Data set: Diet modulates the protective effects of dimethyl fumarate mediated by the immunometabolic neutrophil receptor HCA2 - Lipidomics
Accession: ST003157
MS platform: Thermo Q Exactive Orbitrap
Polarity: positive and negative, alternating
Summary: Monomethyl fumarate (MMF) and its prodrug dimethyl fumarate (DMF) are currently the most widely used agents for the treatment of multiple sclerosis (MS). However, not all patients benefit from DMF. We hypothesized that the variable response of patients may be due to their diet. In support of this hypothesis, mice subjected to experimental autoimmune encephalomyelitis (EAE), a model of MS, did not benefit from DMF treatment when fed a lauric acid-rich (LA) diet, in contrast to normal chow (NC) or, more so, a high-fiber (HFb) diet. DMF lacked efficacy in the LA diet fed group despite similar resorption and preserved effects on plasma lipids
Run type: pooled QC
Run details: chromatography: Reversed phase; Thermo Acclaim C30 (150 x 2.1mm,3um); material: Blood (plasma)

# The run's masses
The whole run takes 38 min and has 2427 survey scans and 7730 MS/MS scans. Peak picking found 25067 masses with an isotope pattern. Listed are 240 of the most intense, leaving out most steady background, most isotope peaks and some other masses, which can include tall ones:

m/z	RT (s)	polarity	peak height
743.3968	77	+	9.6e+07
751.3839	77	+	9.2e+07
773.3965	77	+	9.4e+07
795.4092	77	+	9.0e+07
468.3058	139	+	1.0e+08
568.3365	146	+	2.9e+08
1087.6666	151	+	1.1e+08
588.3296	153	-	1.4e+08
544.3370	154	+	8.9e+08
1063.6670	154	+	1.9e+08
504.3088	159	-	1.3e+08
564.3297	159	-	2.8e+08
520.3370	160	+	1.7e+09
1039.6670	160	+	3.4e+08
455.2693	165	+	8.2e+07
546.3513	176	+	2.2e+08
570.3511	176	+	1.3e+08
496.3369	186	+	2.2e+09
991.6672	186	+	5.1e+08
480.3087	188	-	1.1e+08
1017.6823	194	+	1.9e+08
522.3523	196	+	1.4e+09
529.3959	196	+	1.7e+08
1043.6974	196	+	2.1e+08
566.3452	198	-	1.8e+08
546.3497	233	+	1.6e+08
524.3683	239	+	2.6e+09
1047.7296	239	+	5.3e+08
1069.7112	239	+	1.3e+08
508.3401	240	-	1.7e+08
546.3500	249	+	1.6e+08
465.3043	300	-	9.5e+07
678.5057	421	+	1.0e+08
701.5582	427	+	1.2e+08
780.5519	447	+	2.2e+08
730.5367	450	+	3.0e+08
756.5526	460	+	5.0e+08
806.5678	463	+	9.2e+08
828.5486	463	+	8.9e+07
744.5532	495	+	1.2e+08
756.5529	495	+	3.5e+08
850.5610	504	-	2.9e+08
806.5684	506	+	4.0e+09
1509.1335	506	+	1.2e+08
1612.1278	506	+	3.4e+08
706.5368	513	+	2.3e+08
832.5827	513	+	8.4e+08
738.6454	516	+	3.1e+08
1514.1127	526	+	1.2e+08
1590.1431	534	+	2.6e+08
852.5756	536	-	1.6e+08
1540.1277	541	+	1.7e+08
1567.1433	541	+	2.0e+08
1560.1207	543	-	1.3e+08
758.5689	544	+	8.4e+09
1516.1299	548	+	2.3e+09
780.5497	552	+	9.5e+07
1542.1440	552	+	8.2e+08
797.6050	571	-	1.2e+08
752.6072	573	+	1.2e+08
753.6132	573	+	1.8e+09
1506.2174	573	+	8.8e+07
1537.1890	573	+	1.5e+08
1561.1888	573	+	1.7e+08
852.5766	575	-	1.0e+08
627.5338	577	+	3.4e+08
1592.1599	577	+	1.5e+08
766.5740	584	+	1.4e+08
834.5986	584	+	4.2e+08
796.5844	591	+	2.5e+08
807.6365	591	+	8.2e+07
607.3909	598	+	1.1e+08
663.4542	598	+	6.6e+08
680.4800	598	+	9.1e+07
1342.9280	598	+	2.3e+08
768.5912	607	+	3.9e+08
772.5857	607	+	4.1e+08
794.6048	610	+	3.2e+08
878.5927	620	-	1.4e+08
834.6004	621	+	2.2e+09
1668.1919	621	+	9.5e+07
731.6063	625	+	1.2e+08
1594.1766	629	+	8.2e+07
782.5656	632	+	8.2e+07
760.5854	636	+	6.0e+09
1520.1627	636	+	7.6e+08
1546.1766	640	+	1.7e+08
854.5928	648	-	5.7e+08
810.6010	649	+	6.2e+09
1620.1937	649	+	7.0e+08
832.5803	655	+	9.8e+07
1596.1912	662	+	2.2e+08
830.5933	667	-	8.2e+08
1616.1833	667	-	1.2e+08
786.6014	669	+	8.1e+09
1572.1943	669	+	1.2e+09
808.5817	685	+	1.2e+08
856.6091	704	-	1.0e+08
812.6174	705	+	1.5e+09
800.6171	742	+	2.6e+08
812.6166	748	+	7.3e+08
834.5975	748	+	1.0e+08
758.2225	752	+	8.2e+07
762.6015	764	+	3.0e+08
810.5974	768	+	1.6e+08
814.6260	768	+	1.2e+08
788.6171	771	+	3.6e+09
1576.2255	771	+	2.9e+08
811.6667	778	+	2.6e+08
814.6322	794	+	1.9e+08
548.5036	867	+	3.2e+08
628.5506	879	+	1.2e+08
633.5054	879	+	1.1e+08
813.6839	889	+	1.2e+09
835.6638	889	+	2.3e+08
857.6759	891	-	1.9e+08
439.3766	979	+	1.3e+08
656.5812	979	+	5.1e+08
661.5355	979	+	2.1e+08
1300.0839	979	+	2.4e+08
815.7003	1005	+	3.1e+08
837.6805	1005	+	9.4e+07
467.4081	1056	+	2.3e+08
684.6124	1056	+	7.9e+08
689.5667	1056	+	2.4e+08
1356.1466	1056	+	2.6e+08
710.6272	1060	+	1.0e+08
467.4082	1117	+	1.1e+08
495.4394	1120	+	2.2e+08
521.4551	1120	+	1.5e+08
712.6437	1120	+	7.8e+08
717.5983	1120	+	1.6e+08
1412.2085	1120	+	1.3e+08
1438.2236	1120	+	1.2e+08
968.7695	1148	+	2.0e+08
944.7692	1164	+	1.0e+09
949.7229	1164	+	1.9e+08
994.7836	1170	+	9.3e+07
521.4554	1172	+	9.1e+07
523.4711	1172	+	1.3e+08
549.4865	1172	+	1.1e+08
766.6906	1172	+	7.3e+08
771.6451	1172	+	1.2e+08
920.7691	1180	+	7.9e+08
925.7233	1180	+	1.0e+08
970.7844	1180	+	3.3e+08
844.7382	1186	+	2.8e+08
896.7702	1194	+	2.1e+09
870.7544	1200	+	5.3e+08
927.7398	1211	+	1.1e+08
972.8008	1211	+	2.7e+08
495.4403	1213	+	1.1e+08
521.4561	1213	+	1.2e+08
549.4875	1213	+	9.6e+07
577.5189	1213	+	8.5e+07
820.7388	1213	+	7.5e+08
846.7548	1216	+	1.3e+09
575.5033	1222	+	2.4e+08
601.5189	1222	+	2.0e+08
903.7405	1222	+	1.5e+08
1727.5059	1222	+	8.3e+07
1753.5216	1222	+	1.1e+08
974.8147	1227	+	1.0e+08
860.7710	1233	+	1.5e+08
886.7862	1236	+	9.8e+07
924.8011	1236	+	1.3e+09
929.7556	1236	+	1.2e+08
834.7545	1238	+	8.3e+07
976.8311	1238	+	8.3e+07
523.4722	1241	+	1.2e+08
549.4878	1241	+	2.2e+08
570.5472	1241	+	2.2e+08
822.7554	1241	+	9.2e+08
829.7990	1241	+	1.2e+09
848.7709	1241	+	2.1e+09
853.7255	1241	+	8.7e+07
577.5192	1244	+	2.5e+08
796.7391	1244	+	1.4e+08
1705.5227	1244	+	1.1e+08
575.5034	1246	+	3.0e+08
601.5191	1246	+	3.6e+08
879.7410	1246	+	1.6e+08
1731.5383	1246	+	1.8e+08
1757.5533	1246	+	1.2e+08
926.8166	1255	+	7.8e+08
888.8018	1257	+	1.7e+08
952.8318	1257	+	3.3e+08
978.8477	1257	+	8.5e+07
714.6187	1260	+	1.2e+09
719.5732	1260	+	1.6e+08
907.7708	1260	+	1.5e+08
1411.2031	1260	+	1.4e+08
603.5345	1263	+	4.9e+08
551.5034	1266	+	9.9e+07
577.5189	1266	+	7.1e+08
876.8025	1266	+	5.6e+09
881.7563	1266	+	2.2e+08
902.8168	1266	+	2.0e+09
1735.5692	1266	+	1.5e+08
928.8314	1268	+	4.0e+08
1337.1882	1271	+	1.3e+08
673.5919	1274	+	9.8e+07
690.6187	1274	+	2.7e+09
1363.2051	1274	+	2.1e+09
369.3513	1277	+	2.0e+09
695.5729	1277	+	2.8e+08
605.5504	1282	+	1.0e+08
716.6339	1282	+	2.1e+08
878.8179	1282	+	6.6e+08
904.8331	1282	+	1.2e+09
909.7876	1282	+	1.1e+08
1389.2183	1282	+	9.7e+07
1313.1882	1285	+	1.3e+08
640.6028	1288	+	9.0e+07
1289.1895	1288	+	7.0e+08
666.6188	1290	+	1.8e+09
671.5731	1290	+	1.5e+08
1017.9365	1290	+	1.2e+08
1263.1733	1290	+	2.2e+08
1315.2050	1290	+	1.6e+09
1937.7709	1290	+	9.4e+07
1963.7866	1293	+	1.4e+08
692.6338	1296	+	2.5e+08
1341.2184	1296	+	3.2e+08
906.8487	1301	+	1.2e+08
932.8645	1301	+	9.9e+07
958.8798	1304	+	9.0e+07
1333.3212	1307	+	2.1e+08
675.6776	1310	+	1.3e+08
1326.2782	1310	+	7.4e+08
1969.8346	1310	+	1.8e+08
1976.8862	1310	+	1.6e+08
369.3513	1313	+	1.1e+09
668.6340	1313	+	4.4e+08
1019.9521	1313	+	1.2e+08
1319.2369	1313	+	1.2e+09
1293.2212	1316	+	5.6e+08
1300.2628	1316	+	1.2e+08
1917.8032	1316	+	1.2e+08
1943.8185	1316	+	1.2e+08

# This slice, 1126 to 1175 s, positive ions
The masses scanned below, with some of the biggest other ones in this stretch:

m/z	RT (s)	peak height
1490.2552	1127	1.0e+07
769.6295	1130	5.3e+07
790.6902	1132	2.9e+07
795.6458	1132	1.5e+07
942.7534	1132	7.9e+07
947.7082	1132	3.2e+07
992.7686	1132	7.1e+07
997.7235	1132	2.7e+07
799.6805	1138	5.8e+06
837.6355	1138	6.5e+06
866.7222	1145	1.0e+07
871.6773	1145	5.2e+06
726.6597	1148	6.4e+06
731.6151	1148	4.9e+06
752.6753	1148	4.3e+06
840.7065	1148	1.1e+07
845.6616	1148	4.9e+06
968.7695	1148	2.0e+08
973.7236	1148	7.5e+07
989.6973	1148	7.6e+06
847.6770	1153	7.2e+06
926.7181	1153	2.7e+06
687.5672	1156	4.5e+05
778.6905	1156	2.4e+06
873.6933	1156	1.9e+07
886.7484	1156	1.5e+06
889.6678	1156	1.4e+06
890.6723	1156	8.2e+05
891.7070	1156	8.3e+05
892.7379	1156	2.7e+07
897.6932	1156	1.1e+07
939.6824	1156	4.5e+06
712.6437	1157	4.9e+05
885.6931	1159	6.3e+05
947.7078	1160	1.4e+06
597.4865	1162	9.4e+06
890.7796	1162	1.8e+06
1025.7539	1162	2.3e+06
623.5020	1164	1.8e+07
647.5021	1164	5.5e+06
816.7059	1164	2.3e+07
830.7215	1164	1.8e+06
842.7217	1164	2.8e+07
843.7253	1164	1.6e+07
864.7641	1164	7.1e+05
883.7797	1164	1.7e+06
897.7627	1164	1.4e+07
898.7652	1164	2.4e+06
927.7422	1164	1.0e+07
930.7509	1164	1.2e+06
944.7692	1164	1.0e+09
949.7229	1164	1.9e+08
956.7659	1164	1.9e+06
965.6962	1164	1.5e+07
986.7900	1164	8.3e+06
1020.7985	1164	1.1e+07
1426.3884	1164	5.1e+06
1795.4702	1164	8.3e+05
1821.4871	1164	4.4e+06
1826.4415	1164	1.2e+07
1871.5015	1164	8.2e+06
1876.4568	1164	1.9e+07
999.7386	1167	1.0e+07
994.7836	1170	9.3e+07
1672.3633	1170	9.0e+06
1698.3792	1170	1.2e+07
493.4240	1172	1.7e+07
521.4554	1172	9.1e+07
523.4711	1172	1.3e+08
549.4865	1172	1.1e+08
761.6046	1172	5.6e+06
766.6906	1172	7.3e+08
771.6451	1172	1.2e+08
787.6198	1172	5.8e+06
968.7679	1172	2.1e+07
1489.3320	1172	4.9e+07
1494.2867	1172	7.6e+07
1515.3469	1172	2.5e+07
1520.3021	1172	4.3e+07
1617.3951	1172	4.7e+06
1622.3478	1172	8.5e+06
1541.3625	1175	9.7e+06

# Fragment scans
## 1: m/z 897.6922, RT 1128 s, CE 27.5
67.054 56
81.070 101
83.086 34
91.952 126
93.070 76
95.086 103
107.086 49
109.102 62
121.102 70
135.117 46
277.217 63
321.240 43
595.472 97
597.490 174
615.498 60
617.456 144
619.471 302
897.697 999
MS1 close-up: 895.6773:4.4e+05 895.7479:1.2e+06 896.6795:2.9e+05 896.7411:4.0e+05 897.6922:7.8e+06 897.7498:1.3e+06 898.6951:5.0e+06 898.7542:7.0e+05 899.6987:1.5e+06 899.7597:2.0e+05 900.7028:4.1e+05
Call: C57H94NaO6+; most likely C57H94O6 as [M+Na]+. No structure assigned. Class: Glycerolipids.

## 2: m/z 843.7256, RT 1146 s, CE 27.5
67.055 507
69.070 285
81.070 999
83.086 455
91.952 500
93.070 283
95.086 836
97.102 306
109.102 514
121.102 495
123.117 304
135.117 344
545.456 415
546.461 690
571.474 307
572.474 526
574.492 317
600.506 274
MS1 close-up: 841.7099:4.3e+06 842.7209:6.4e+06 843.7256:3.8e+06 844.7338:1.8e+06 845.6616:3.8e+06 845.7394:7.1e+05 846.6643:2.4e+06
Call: Best ion formula, uncertain: C53H96NO6+.

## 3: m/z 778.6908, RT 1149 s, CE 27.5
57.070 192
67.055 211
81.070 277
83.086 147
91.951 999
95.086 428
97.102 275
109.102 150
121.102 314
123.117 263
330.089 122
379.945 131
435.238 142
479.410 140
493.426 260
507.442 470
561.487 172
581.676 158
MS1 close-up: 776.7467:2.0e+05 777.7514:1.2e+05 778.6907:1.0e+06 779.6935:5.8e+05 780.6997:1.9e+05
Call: triacylglycerol; TG 45:2; C48H88O6; [M+NH4]+. Sum composition; the individual chains are not resolved.

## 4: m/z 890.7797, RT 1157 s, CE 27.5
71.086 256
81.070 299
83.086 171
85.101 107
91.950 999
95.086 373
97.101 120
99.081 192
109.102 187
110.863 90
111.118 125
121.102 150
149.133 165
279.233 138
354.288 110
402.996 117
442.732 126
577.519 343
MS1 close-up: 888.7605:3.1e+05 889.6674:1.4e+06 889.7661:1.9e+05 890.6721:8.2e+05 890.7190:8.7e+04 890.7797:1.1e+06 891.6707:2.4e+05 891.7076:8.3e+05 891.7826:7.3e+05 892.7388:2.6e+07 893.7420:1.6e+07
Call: The ion is C55H104NO7+. Class: Glycerolipids. A better scan would help confirm this.

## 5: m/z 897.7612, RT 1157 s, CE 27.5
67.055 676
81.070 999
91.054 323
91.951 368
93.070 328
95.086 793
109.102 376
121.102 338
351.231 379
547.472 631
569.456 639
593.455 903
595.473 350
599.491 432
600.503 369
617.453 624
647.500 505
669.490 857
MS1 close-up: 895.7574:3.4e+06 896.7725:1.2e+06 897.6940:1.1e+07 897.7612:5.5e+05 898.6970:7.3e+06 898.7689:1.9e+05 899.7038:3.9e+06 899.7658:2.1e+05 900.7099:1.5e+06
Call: Best ion formula, uncertain: C56H101N2O6+. Another ion of the same compound would help confirm this. The spectrum may be mixed.

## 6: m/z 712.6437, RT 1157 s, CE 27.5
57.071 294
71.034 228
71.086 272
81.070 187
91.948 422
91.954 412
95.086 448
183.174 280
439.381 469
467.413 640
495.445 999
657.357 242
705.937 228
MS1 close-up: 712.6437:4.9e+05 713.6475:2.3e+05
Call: Level 3: TG 40:0 | C43H82O6 | [M+NH4]+.

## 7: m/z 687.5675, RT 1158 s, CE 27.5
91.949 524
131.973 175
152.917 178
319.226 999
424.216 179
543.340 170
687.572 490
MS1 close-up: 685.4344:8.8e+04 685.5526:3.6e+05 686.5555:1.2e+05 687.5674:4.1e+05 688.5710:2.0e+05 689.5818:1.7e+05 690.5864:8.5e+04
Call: Best ion formula, uncertain: C45H76NaO3+. A better scan would help confirm this.

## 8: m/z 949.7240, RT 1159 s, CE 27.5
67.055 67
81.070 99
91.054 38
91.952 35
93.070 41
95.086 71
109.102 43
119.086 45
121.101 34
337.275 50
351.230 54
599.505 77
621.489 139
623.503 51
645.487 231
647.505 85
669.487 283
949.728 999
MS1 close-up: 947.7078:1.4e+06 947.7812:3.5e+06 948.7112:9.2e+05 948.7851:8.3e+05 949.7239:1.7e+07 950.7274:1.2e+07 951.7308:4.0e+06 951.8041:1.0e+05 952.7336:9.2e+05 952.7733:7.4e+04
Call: Best ion formula, uncertain: C61H98NaO6+.

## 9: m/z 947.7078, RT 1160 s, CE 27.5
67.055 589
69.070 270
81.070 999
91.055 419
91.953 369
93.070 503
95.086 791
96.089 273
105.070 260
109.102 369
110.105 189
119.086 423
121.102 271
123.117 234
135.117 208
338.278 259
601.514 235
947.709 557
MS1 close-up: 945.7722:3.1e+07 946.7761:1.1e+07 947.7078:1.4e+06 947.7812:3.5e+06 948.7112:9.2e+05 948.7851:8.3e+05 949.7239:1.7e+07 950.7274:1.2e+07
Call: Best ion formula, uncertain: C61H96NaO6+. The spectrum may be mixed.

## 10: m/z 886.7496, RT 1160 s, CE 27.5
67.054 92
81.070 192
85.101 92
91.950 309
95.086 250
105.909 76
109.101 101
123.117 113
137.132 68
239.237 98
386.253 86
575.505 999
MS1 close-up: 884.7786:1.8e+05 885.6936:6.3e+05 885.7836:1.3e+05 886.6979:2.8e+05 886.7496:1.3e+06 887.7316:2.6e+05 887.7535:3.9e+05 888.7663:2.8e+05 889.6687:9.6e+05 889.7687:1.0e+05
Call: Best ion formula, uncertain: C55H100NO7+.

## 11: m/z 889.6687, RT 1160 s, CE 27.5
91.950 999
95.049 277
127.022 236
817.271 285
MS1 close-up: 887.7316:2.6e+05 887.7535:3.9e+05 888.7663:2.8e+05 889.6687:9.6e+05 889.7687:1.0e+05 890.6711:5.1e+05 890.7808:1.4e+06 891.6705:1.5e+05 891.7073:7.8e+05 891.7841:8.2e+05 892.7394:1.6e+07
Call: The ion is C55H94KO6+. Another ion of the same compound would help confirm this. Some main peaks are unassigned, so the spectrum may be mixed.

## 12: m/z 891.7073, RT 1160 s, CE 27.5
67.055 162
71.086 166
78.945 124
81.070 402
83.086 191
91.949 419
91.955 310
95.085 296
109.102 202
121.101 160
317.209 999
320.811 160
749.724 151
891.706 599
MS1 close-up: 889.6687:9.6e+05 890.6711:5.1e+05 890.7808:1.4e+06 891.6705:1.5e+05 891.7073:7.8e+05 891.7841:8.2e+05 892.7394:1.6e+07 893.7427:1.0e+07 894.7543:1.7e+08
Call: Best ion formula, uncertain: C55H96NaO7+. The spectrum may be mixed.

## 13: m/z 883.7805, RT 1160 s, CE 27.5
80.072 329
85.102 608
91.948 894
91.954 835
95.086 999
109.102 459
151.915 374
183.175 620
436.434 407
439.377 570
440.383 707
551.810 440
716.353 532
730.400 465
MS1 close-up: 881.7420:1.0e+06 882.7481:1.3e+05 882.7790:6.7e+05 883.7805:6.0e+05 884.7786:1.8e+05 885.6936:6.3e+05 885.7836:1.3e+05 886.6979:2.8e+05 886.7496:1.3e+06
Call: Best ion formula, uncertain: C53H104NO8+. The selected precursor is its M+1 isotope peak.

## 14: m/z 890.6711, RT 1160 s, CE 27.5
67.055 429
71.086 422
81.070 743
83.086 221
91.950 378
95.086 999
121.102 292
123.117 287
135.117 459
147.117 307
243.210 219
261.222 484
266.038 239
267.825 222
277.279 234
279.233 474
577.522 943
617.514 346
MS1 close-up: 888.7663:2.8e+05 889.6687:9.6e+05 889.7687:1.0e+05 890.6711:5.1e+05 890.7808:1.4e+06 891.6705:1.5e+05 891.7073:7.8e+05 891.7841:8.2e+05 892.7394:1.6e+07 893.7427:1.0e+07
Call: By mass alone: 135.117 C10H15+, 95.086 C7H11+, 81.070 C6H9+, 71.086 C5H11+, 67.055 C5H7+. The spectrum may be mixed.

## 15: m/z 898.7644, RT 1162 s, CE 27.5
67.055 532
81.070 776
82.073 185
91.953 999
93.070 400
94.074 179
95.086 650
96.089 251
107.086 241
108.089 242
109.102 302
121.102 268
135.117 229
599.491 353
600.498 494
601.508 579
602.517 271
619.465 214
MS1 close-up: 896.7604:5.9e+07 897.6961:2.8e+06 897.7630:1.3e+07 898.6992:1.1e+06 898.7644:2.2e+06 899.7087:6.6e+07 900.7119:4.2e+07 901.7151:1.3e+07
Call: By mass alone: 109.102 C8H13+, 95.086 C7H11+, 93.070 C7H9+, 81.070 C6H9+, 67.055 C5H7+.

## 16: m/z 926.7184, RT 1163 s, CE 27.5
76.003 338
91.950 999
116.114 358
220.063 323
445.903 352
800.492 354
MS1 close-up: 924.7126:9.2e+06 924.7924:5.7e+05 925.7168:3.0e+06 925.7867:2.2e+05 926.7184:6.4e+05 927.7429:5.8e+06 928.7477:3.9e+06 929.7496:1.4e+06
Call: The ion is C51H102NNaO9P+. Another ion of the same compound would help confirm this. Some main peaks are unassigned, so the spectrum may be mixed.

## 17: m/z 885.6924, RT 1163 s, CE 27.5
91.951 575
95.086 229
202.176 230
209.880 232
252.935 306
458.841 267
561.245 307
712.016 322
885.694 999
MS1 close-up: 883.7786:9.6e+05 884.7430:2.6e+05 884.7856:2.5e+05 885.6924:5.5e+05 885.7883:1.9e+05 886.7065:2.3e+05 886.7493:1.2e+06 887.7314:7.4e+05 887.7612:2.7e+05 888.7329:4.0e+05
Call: Best ion formula, uncertain: C56H94NaO6+. Another ion of the same compound would help confirm this. Some main peaks are unassigned, so the spectrum may be mixed.

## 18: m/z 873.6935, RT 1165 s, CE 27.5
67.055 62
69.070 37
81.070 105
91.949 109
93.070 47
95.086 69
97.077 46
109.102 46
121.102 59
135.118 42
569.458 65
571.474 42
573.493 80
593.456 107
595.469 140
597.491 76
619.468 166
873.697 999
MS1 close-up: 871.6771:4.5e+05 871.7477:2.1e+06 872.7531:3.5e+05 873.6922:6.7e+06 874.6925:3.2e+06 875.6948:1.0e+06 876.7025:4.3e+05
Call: Best ion formula, uncertain: C57H93O6+.

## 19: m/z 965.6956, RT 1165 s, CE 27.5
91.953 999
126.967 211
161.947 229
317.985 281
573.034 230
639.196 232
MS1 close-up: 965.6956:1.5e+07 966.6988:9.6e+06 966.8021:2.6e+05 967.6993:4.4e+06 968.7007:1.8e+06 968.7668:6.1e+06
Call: Appears at about the same time as scan 8, and the two masses fit one molecule, C61H98O6, as [M+Na]+ there and [M+K]+ here. That would make the ion C61H98KO6+.

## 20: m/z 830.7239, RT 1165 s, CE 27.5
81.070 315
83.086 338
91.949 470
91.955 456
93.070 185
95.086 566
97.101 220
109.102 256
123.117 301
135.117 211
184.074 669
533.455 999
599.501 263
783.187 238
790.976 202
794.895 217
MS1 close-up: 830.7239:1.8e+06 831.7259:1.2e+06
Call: [M+NH4]+ of TG 49:4, C52H92O6 (rule-based lipid annotation).

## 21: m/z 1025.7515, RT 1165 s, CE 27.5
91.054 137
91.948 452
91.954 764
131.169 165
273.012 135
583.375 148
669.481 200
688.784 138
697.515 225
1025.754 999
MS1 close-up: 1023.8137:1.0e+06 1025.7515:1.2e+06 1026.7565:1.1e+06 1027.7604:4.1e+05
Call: Best ion formula, uncertain: C67H102NaO6+. Another ion of the same compound would help confirm this.

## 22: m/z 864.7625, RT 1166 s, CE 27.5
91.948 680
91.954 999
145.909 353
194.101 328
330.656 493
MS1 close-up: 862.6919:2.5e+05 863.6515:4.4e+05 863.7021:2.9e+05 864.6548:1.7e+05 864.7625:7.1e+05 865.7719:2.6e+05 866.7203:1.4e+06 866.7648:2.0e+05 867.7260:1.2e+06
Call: Best ion formula, uncertain: C53H102NO7+. Another ion of the same compound would help confirm this. Some main peaks are unassigned, so the spectrum may be mixed.

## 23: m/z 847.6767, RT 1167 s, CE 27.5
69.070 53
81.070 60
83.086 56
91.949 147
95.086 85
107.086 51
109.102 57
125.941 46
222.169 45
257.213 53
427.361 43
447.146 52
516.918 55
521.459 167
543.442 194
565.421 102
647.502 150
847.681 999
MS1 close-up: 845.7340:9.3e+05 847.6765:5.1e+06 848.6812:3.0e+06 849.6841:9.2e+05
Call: C53H92NaO6+; most likely C53H92O6 as [M+Na]+. No structure assigned. Class: Glycerolipids. A better scan would help confirm this.

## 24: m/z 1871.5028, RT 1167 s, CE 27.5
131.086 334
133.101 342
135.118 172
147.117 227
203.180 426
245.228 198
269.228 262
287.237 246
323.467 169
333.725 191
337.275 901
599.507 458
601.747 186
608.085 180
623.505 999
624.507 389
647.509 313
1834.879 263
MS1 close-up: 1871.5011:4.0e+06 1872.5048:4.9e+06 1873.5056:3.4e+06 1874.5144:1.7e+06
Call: The ion is C122H200NO12+. Class: Glycerolipids. Another ion of the same compound would help confirm this.

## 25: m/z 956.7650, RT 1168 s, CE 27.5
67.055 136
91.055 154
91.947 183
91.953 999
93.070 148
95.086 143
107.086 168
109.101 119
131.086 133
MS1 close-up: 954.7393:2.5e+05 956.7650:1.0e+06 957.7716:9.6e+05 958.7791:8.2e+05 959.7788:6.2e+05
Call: Best ion formula, uncertain: C62H102NO6+. A better scan would help confirm this. Some main peaks are unassigned, so the spectrum may be mixed.

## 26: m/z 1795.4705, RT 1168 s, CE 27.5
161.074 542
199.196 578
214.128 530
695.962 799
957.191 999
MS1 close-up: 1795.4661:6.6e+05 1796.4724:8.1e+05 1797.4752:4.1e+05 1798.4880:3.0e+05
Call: The ion is C116H196NO12+. Another ion of the same compound would help confirm this. Some main peaks are unassigned, so the spectrum may be mixed.

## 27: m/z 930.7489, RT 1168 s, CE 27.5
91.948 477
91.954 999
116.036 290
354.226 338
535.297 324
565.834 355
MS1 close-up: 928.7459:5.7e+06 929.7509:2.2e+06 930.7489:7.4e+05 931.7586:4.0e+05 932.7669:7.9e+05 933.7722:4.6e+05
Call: Best ion formula, uncertain: C60H100NO6+. A better scan would help confirm this. Some main peaks are unassigned, so the spectrum may be mixed.

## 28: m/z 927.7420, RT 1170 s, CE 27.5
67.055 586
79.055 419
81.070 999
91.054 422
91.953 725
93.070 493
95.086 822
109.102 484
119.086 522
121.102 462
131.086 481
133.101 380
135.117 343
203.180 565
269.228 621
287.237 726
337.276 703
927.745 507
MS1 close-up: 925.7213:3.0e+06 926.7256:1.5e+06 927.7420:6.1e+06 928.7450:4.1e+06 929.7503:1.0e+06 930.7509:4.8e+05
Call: Elutes with scan 8, and the two masses fit one molecule, C61H98O6, as [M+Na]+ there and [M+H]+ here. So this ion is probably C61H99O6+.

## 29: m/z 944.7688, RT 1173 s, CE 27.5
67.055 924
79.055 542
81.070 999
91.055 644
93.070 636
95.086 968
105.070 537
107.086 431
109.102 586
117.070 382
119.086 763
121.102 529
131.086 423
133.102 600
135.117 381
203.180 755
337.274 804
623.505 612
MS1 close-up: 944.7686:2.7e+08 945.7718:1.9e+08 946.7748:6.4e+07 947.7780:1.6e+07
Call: This mass peaks at the same time as that of scan 8, and together they fit one molecule, C61H98O6, as [M+Na]+ there and [M+NH4]+ here. So this ion is probably C61H102NO6+.

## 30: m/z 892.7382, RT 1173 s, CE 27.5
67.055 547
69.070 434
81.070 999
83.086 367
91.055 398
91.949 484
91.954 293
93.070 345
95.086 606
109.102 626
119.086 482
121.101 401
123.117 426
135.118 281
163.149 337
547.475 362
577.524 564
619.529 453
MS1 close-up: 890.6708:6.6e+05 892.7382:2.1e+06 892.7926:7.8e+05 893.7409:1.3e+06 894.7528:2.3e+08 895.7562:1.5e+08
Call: This mass peaks at the same time as that of scan 1, and the two masses fit one molecule, C57H94O6, as [M+Na]+ there and [M+NH4]+ here. That would make the ion C57H98NO6+.

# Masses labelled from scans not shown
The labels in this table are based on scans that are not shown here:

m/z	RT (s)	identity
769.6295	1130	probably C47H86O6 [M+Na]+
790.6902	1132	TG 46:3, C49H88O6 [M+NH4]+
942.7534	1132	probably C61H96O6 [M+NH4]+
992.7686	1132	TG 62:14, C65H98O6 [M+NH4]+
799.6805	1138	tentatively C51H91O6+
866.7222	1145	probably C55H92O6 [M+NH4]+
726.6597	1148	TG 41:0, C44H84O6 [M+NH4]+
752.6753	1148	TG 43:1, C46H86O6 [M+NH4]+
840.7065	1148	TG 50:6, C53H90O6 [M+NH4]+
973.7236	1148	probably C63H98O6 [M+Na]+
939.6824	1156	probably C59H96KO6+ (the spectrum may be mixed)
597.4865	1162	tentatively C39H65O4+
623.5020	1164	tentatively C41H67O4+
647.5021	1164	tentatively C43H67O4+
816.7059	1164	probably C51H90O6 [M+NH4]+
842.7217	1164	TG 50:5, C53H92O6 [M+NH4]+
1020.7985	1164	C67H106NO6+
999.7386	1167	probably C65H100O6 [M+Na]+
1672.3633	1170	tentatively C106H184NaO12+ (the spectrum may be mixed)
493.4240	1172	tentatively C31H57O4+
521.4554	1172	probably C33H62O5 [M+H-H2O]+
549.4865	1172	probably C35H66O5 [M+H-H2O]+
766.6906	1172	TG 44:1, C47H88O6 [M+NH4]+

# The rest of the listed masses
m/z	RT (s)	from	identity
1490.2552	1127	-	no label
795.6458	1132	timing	probably [M+Na]+ of the molecule that gives 790.6902 (TG 46:3)
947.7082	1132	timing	probably [M+Na]+ of the molecule that gives 942.7534 (C61H96O6)
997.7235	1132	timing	probably [M+Na]+ of the molecule that gives 992.7686 (TG 62:14)
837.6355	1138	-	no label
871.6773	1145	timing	probably [M+Na]+ of the molecule that gives 866.7222 (C55H92O6)
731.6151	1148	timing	probably [M+Na]+ of the molecule that gives 726.6597 (TG 41:0)
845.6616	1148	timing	probably [M+Na]+ of the molecule that gives 840.7065 (TG 50:6)
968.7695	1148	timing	probably [M+NH4]+ of the molecule that gives 973.7236 (C63H98O6)
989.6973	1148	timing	probably [M+K]+ of the molecule that gives 973.7236 (C63H98O6)
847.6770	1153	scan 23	probably C53H92O6 [M+Na]+
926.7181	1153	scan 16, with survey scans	probably an isotope peak of 923.7086, and not the ion that its scan alone suggests
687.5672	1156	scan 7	tentatively C45H76NaO3+
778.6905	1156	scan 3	TG 45:2, C48H88O6 [M+NH4]+
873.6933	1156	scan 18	tentatively C57H93O6+
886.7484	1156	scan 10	tentatively C55H100NO7+
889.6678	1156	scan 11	probably C55H94KO6+ (the spectrum may be mixed)
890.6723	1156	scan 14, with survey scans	probably an isotope peak of 889.6678
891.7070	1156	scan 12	tentatively C55H96NaO7+ (the spectrum may be mixed)
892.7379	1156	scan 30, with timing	probably [M+NH4]+ of the molecule that gives 897.6932 (C57H94O6)
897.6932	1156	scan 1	probably C57H94O6 [M+Na]+
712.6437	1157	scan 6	TG 40:0, C43H82O6 [M+NH4]+
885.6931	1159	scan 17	tentatively C56H94NaO6+ (the spectrum may be mixed)
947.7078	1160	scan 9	tentatively C61H96NaO6+ (the spectrum may be mixed)
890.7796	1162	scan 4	probably C55H104NO7+
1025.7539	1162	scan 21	tentatively C67H102NaO6+
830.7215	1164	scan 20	TG 49:4, C52H92O6 [M+NH4]+
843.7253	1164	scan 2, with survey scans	probably an isotope peak of 842.7217
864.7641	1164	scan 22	tentatively C53H102NO7+ (the spectrum may be mixed)
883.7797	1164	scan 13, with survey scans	probably an isotope peak of 882.7765
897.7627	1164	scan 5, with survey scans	probably an isotope peak of 894.7534, and not the ion that its scan alone suggests
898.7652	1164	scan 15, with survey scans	probably an isotope peak of 894.7534
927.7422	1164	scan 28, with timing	probably [M+H]+ of the molecule that gives 944.7692 (tentatively C61H98O6)
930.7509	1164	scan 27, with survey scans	probably an isotope peak of 927.7422, and not the ion that its scan alone suggests
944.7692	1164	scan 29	tentatively C61H102NO6+, which with 927.7422, 949.7229, 965.6962 and 1876.4568 fits [M+NH4]+ of C61H98O6
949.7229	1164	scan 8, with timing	probably [M+Na]+ of the molecule that gives 944.7692 (tentatively C61H98O6)
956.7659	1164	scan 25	tentatively C62H102NO6+ (the spectrum may be mixed)
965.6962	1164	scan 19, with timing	probably [M+K]+ of the molecule that gives 944.7692 (tentatively C61H98O6)
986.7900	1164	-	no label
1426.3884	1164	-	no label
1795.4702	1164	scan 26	probably C116H196NO12+ (the spectrum may be mixed)
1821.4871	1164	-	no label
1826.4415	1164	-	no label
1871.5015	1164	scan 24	probably C122H200NO12+
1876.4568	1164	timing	probably [2M+Na]+ of the molecule that gives 944.7692 (tentatively C61H98O6)
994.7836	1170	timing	probably [M+NH4]+ of the molecule that gives 999.7386 (C65H100O6)
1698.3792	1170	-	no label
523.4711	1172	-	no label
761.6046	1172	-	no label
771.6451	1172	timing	probably [M+Na]+ of the molecule that gives 766.6906 (TG 44:1)
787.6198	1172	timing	probably [M+K]+ of the molecule that gives 766.6906 (TG 44:1)
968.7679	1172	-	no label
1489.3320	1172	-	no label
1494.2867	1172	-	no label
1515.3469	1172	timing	probably [2M+NH4]+ of the molecule that gives 766.6906 (TG 44:1)
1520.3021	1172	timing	probably [2M+Na]+ of the molecule that gives 766.6906 (TG 44:1)
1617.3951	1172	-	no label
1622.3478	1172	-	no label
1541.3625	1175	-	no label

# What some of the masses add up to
- At 1132 s, 2 masses probably come from one molecule, TG 62:14 (C65H98O6): 992.7686 [M+NH4]+ and 997.7235 [M+Na]+.
- At 1132 s, 2 masses probably come from one molecule, TG 46:3 (C49H88O6): 790.6902 [M+NH4]+ and 795.6458 [M+Na]+.
- At 1132 s, 2 masses probably come from one molecule, C61H96O6: 942.7534 [M+NH4]+ and 947.7082 [M+Na]+.
- At 1145 s, 2 masses probably come from one molecule, C55H92O6: 866.7222 [M+NH4]+ and 871.6773 [M+Na]+.
- At 1148 s, 2 masses probably come from one molecule, TG 50:6 (C53H90O6): 840.7065 [M+NH4]+ and 845.6616 [M+Na]+.
- At 1148 s, 2 masses probably come from one molecule, TG 41:0 (C44H84O6): 726.6597 [M+NH4]+ and 731.6151 [M+Na]+.
- At 1148 s, 3 masses probably come from one molecule, C63H98O6: 973.7236 [M+Na]+, 968.7695 [M+NH4]+ and 989.6973 [M+K]+.
- At 1156 s, 2 masses probably come from one molecule, C57H94O6: 897.6932 [M+Na]+ and 892.7379 [M+NH4]+.
- At 1164 s, 5 masses probably come from one molecule, C61H98O6: 944.7692 [M+NH4]+, 927.7422 [M+H]+, 949.7229 [M+Na]+, 965.6962 [M+K]+ and 1876.4568 [2M+Na]+.
- At 1167 s, 2 masses probably come from one molecule, C65H100O6: 999.7386 [M+Na]+ and 994.7836 [M+NH4]+.
- At 1172 s, 5 masses probably come from one molecule, TG 44:1 (C47H88O6): 766.6906 [M+NH4]+, 771.6451 [M+Na]+, 787.6198 [M+K]+, 1520.3021 [2M+Na]+ and 1515.3469 [2M+NH4]+.